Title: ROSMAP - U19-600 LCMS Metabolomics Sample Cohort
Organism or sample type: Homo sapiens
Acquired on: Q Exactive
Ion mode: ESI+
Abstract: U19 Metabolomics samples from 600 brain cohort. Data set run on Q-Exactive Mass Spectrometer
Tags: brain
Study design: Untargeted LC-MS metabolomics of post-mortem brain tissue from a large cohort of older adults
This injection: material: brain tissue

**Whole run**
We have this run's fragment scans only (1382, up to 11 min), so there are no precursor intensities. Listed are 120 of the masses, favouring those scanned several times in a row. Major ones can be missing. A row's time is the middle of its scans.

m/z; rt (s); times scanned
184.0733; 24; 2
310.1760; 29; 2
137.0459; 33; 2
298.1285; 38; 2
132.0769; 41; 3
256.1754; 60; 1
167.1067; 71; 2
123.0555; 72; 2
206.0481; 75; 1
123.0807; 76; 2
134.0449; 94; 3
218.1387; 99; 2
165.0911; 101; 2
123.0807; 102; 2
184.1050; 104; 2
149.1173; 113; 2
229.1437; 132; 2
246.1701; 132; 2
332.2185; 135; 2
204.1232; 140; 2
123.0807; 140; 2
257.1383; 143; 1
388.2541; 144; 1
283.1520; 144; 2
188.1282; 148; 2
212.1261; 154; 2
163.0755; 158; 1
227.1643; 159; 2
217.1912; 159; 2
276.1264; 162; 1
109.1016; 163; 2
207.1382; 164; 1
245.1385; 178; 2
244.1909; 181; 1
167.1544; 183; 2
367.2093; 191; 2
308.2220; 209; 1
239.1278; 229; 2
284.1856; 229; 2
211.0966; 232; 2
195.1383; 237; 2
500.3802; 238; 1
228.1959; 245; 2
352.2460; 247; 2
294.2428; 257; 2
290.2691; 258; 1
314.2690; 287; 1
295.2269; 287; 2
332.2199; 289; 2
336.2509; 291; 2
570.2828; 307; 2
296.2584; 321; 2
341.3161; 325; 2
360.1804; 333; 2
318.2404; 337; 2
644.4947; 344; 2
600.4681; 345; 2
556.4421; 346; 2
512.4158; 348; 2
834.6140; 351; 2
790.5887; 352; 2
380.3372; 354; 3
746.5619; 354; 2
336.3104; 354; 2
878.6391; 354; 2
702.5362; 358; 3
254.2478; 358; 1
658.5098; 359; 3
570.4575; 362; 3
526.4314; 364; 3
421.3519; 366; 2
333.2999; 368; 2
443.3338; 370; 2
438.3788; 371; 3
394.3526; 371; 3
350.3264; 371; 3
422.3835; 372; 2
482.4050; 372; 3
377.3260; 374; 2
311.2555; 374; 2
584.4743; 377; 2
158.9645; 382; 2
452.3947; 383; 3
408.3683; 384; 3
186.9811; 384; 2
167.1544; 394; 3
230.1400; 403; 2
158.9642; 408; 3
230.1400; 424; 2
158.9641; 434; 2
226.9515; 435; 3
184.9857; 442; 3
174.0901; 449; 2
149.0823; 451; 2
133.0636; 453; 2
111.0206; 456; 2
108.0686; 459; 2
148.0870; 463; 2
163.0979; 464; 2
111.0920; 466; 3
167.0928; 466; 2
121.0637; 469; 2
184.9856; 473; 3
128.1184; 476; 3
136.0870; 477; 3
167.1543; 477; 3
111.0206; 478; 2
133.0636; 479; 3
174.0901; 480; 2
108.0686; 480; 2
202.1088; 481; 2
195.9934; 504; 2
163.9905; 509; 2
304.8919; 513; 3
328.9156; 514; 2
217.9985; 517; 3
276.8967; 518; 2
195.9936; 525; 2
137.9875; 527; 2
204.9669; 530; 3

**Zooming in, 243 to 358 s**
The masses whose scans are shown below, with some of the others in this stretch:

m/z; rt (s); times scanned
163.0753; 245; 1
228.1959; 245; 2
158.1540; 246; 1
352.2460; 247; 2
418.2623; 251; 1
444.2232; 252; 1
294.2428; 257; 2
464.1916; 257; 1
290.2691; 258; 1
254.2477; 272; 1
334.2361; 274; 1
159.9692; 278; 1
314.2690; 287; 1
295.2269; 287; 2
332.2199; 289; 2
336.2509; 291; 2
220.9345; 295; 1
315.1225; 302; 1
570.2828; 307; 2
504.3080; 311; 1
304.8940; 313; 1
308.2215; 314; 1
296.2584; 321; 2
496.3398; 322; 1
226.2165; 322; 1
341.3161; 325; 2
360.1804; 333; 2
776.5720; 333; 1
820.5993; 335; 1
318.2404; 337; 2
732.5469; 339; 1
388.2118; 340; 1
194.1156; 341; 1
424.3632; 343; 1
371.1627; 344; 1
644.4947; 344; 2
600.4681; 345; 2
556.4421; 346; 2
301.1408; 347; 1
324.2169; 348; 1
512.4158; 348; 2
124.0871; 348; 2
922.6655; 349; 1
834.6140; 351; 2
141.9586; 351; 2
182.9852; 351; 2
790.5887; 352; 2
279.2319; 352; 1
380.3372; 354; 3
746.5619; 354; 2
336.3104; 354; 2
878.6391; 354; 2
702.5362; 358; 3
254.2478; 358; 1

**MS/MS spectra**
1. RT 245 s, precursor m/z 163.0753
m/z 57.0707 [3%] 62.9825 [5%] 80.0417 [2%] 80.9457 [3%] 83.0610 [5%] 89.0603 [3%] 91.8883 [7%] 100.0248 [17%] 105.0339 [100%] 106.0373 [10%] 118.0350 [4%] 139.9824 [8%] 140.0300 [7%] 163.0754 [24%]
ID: The ion is C10H11O2+. (p = 0.94).
Assigned peaks: 105.0339 C7H5O+ loss of C3H6O; 163.0754 precursor

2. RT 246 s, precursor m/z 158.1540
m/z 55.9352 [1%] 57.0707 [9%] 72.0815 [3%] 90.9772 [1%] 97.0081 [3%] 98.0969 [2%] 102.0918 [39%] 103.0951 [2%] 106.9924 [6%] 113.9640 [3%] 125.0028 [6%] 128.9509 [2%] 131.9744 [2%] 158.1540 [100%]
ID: The ion is C9H20NO+. (p = 1.00).
Assigned peaks: 57.0707 C4H9+ loss of C5H11NO; 72.0815 C4H10N+ loss of C5H10O; 98.0969 C6H12N+ loss of C3H8O; 102.0918 C5H12NO+ loss of C4H8; 158.1540 precursor

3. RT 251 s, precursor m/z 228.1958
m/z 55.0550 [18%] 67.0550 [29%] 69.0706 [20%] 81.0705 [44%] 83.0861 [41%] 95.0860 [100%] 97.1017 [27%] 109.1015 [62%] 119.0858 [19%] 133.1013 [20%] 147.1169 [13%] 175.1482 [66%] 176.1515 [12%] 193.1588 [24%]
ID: The ion is C13H26NO2+. (p = 1.00). Class: Fatty Acyls.
Assigned peaks: 55.0550 C4H7+ loss of C9H19NO2; 67.0550 C5H7+ loss of C8H19NO2; 69.0706 C5H9+ loss of C8H17NO2; 81.0705 C6H9+ loss of C7H17NO2; 83.0861 C6H11+ loss of C7H15NO2; 95.0860 C7H11+ loss of C6H15NO2; 97.1017 C7H13+ loss of C6H13NO2; 109.1015 C8H13+ loss of C5H13NO2; 119.0858 C9H11+; 133.1013 C10H13+; 147.1169 C11H15+; 175.1482 C13H19+ loss of 2 H2O + NH3; 193.1588 C13H21O+ loss of H2O + NH3

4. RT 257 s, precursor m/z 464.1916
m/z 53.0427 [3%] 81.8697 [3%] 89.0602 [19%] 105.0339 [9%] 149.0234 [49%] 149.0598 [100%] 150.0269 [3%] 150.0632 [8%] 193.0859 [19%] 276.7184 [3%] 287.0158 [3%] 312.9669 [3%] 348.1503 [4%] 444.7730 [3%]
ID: C23H30NO9+; most likely C23H26O9 as [M+NH4]+. No structure assigned. (p = 0.99).
Chance of each structure for C23H26O9 [M+NH4]+: O=C(OCCOCCOC(=O)c1ccccc1C(=O)OCCOCCO)c1ccccc1 (in silico), p=23%; not listed, p=77%
Assigned peaks: 89.0602 C4H9O2+; 105.0339 C7H5O+; 149.0234 C8H5O3+; 149.0598 C9H9O2+; 193.0859 C11H13O3+

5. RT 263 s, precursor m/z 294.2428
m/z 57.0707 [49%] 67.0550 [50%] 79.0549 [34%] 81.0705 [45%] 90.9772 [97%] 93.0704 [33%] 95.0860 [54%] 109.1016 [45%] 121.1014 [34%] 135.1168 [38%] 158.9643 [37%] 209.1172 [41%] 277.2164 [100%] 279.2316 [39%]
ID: The ion is C18H32NO2+. (p = 1.00).
Assigned peaks: 57.0707 C4H9+; 67.0550 C5H7+; 79.0549 C6H7+; 81.0705 C6H9+; 93.0704 C7H9+; 95.0860 C7H11+ loss of C11H21NO2; 109.1016 C8H13+ loss of C10H19NO2; 121.1014 C9H13+ loss of C9H19NO2; 135.1168 C10H15+ loss of C8H17NO2; 277.2164 C18H29O2+ loss of NH3

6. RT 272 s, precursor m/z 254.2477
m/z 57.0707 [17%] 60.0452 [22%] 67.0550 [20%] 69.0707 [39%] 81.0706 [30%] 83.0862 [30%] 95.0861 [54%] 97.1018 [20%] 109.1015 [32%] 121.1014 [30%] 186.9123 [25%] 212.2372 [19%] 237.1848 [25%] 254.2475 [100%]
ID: The ion is C16H32NO+. (p = 1.00).
Assigned peaks: 57.0707 C4H9+ loss of C12H23NO; 60.0452 C2H6NO+ loss of C14H26; 67.0550 C5H7+ loss of C11H25NO; 69.0707 C5H9+ loss of C11H23NO; 81.0706 C6H9+ loss of C10H23NO; 83.0862 C6H11+ loss of C10H21NO; 95.0861 C7H11+ loss of C9H21NO; 97.1018 C7H13+ loss of C9H19NO; 109.1015 C8H13+ loss of C8H19NO; 121.1014 C9H13+; 212.2372 C14H30N+ loss of C2H2O; 254.2475 precursor

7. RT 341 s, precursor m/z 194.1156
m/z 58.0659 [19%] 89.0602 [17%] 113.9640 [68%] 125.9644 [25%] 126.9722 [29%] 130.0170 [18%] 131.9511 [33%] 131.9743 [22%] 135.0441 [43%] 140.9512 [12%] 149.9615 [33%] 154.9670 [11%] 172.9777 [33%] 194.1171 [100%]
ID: Likely inorganic or metal-containing ion. This scan alone may not settle the call. (p = 0.78)

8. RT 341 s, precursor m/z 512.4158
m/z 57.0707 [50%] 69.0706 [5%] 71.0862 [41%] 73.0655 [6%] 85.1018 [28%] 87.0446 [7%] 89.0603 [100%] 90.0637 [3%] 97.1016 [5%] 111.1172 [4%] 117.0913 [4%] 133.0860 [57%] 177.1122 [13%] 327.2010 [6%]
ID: Tentatively Dodecylheptaglycol, CCCCCCCCCCCCOCCOCCOCCOCCOCCOCCOCCO or a related isomer (C26H54O8, [M+NH4]+). (p = 0.54).
Assigned peaks: 57.0707 C4H9+; 69.0706 C5H9+; 71.0862 C5H11+; 73.0655 C4H9O+; 85.1018 C6H13+; 87.0446 C4H7O2+; 89.0603 C4H9O2+; 97.1016 C7H13+; 111.1172 C8H15+; 117.0913 C6H13O2+; 133.0860 C6H13O3+; 177.1122 C8H17O4+

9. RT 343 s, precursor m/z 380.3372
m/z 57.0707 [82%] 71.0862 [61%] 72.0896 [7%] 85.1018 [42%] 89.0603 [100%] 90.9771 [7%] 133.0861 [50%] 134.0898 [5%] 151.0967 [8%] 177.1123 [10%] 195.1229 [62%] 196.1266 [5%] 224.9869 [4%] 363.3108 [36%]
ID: [M+NH4]+ of C20H42O5; probably 3,6,9,12-Tetraoxatetracosan-1-ol, CCCCCCCCCCCCOCCOCCOCCOCCO or a near isomer. (p = 0.78).
Assigned peaks: 57.0707 C4H9+; 71.0862 C5H11+; 85.1018 C6H13+; 151.0967 C6H15O4+; 195.1229 C8H19O5+ loss of C12H27N; 363.3108 C20H43O5+ loss of NH3

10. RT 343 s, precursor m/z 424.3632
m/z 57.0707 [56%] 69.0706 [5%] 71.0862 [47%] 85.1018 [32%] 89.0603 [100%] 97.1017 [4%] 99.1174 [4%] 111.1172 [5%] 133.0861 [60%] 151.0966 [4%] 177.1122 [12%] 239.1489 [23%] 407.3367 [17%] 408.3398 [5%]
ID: Tentatively Laureth-5, CCCCCCCCCCCCOCCOCCOCCOCCOCCO or a related isomer (C22H46O6, [M+NH4]+). (p = 0.69). Class: Organooxygen compounds.
Assigned peaks: 57.0707 C4H9+; 69.0706 C5H9+; 71.0862 C5H11+; 85.1018 C6H13+; 97.1017 C7H13+; 99.1174 C7H15+; 111.1172 C8H15+; 151.0966 C6H15O4+; 239.1489 C10H23O6+ loss of C12H27N

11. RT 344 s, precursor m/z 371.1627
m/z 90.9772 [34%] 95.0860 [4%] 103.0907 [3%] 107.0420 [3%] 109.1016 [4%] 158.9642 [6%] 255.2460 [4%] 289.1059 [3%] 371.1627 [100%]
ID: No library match. No formula scored well. Low-mass fragments fit 109.1016 C8H13+, 95.0860 C7H11+.

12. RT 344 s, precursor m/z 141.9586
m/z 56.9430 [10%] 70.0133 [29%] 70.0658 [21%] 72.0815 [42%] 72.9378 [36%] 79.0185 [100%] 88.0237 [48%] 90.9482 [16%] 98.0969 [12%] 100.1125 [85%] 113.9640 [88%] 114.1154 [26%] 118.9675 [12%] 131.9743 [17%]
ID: Likely iron adduct ion: FeC3H4NO2+. This scan alone may not settle the call. (p = 0.95)

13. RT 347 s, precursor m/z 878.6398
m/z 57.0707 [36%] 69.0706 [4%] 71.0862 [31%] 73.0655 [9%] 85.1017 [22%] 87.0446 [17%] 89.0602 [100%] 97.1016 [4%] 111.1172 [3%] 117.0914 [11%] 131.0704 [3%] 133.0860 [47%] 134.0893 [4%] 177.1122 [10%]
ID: Tentatively CCCCCCCCCCCCCOCCOCCOCCOCCOCCOCCOCCOCCOCCOCCOCCOCCOCCOCCOCCO or a related isomer (C43H88O16, [M+NH4]+). (p = 0.51). Class: Organooxygen compounds.
Chance of each structure for C43H88O16 [M+NH4]+: CCCCCCCCCCCCCOCCOCCOCCOCCOCCOCCOCCOCCOCCOCCOCCOCCOCCOCCOCCO, p=28%; CC(C)CCCCCCCCCCOCCOCCOCCOCCOCCOCCOCCOCCOCCOCCOCCOCCOCCOCCOCCO, p=7%; not listed, p=65%
Assigned peaks: 57.0707 C4H9+; 71.0862 C5H11+; 73.0655 C4H9O+; 85.1017 C6H13+; 87.0446 C4H7O2+; 89.0602 C4H9O2+; 117.0914 C6H13O2+; 133.0860 C6H13O3+; 177.1122 C8H17O4+

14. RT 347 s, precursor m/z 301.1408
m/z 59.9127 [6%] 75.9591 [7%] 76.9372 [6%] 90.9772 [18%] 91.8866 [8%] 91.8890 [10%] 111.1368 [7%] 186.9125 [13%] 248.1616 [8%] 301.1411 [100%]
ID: Ion formula probably C16H22NaO4+. This scan alone may not settle the call.

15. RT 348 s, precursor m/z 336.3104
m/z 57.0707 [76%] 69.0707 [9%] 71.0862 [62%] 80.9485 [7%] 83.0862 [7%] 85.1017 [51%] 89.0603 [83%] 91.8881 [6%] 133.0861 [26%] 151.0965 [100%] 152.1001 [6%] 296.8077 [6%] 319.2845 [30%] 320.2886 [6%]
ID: [M+NH4]+ of C18H38O4; probably Triethylene Glycol Monododecyl Ether, CCCCCCCCCCCCOCCOCCOCCO or a near isomer. (p = 0.78). Class: Organooxygen compounds.
Assigned peaks: 57.0707 C4H9+; 69.0707 C5H9+; 71.0862 C5H11+; 83.0862 C6H11+; 85.1017 C6H13+; 151.0965 C6H15O4+ loss of C12H27N; 319.2845 C18H39O4+ loss of NH3

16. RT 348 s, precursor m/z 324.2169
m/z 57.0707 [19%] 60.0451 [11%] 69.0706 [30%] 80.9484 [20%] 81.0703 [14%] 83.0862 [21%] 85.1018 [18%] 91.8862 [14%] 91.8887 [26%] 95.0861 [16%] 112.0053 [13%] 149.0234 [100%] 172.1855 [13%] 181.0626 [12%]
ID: C18H30NO4+; most likely C18H26O4 as [M+NH4]+. No structure assigned. (p = 0.80). Class: Benzene and substituted derivatives.
Assigned peaks: 57.0707 C4H9+; 69.0706 C5H9+; 81.0703 C6H9+; 83.0862 C6H11+; 85.1018 C6H13+; 95.0861 C7H11+; 149.0234 C8H5O3+

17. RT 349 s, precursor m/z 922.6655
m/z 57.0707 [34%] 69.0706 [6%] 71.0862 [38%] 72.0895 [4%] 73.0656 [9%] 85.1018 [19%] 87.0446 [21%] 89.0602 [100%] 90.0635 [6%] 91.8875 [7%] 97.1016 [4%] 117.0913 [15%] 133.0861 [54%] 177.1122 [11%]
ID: Tentatively CCCCCCCCCCCCCOCCOCCOCCOCCOCCOCCOCCOCCOCCOCCOCCOCCOCCOCCOCCOCCO or a related isomer (C45H92O17, [M+NH4]+). (p = 0.51).
Chance of each structure for C45H92O17 [M+NH4]+: CCCCCCCCCCCCCOCCOCCOCCOCCOCCOCCOCCOCCOCCOCCOCCOCCOCCOCCOCCOCCO, p=33%; CC(C)CCCCCCCCCCOCCOCCOCCOCCOCCOCCOCCOCCOCCOCCOCCOCCOCCOCCOCCOCCO, p=9%; not listed, p=58%
Assigned peaks: 57.0707 C4H9+; 69.0706 C5H9+; 71.0862 C5H11+; 73.0656 C4H9O+; 85.1018 C6H13+; 87.0446 C4H7O2+; 89.0602 C4H9O2+; 97.1016 C7H13+; 117.0913 C6H13O2+; 133.0861 C6H13O3+; 177.1122 C8H17O4+

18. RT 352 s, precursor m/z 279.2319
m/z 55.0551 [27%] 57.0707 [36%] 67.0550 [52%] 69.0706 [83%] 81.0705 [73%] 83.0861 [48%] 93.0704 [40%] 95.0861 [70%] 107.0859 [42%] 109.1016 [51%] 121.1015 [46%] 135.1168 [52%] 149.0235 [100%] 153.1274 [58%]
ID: The ion is C18H31O2+. (p = 1.00). Class: Fatty Acyls.
Assigned peaks: 55.0551 C4H7+; 57.0707 C4H9+; 67.0550 C5H7+; 69.0706 C5H9+; 81.0705 C6H9+ loss of C12H22O2; 83.0861 C6H11+ loss of C12H20O2; 93.0704 C7H9+ loss of C11H22O2; 95.0861 C7H11+ loss of C11H20O2; 107.0859 C8H11+ loss of C10H20O2; 109.1016 C8H13+ loss of C10H18O2; 121.1015 C9H13+ loss of C9H18O2; 135.1168 C10H15+ loss of C8H16O2; 153.1274 C10H17O+ loss of C8H14O

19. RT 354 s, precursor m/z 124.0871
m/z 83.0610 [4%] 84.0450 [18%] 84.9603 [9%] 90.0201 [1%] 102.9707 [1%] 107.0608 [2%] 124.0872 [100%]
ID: Ion formula probably C6H10N3+.

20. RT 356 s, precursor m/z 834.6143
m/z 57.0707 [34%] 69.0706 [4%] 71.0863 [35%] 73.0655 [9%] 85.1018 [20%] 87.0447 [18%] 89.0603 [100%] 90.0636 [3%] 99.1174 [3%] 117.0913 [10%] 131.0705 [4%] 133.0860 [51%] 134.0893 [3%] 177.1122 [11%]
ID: C41H88NO15+; most likely C41H84O15 as [M+NH4]+. No structure assigned. (p = 0.83).
Chance of each structure for C41H84O15 [M+NH4]+: CCCCCCCCCCCCCOCCOCCOCCOCCOCCOCCOCCOCCOCCOCCOCCOCCOCCOCCO, p=28%; CC(C)CCCCCCCCCCOCCOCCOCCOCCOCCOCCOCCOCCOCCOCCOCCOCCOCCOCCO, p=6%; not listed, p=66%
Assigned peaks: 57.0707 C4H9+; 71.0863 C5H11+; 73.0655 C4H9O+; 85.1018 C6H13+; 87.0447 C4H7O2+; 89.0603 C4H9O2+; 117.0913 C6H13O2+; 133.0860 C6H13O3+; 177.1122 C8H17O4+

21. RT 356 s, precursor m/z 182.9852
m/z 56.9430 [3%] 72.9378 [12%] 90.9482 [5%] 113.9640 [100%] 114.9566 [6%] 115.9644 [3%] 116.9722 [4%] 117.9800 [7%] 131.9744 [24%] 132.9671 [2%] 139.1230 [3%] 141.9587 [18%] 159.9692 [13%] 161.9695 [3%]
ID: Likely inorganic or metal-containing ion. (p = 0.80)

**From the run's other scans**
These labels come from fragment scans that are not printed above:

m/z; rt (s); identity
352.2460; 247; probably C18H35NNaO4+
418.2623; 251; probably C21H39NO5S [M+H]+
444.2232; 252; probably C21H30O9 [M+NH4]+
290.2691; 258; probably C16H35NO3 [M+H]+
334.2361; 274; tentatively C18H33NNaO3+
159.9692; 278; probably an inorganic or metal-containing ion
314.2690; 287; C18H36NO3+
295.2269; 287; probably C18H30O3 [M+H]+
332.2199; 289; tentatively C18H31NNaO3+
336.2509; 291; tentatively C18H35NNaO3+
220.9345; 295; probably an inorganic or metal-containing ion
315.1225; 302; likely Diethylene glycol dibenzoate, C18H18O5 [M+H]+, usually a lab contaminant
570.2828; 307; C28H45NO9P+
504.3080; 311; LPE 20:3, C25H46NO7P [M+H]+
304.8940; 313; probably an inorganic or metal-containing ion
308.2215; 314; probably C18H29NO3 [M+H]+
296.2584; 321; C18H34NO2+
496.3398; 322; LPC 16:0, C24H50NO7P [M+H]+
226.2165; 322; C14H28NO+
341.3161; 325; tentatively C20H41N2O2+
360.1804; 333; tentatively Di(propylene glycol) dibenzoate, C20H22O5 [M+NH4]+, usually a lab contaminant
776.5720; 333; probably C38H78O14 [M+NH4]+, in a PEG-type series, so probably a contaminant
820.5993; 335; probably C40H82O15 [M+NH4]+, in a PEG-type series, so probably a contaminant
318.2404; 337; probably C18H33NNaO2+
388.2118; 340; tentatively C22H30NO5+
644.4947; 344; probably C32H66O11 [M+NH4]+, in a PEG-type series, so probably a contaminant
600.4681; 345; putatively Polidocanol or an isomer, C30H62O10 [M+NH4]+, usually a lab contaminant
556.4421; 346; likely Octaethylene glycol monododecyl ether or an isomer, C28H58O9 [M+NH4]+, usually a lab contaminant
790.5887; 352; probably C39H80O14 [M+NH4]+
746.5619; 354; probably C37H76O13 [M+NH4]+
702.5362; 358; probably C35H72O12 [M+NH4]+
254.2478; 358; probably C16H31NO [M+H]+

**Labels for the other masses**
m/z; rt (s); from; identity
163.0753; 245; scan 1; C10H11O2+
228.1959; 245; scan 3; C13H26NO2+
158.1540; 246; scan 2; C9H20NO+
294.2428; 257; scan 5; C18H32NO2+
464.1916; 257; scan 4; probably C23H26O9 [M+NH4]+
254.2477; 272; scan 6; C16H32NO+
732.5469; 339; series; likely a PEG-type polymer or detergent, in a series 44.026 Da apart in neutral mass
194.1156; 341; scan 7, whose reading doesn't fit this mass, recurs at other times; unassigned (perhaps background, or a peak's tail)
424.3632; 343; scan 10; tentatively Laureth-5 or an isomer, C22H46O6 [M+NH4]+, usually a lab contaminant
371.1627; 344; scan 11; unassigned
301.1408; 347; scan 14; tentatively C16H22NaO4+
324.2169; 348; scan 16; probably C18H26O4 [M+NH4]+
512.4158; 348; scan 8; tentatively Dodecylheptaglycol or an isomer, C26H54O8 [M+NH4]+, usually a lab contaminant
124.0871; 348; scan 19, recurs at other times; tentatively C6H10N3+ (perhaps background, or a peak's tail)
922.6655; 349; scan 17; tentatively CCCCCCCCCCCCCOCCOCCOCCOCCOCCOCCOCCOCCOCCOCCOCCOCCOCCOCCOCCOCCO or an isomer, C45H92O17 [M+NH4]+, usually a lab contaminant
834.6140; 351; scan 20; probably C41H84O15 [M+NH4]+
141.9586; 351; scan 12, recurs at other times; probably an iron adduct ion (perhaps background, or a peak's tail)
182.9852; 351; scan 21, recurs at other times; probably an inorganic or metal-containing ion (perhaps background, or a peak's tail)
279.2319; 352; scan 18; C18H31O2+
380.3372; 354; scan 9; likely 3,6,9,12-Tetraoxatetracosan-1-ol or an isomer, C20H42O5 [M+NH4]+, usually a lab contaminant
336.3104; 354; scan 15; likely Triethylene Glycol Monododecyl Ether or an isomer, C18H38O4 [M+NH4]+, usually a lab contaminant
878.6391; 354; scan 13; tentatively CCCCCCCCCCCCCOCCOCCOCCOCCOCCOCCOCCOCCOCCOCCOCCOCCOCCOCCOCCO or an isomer, C43H88O16 [M+NH4]+, usually a lab contaminant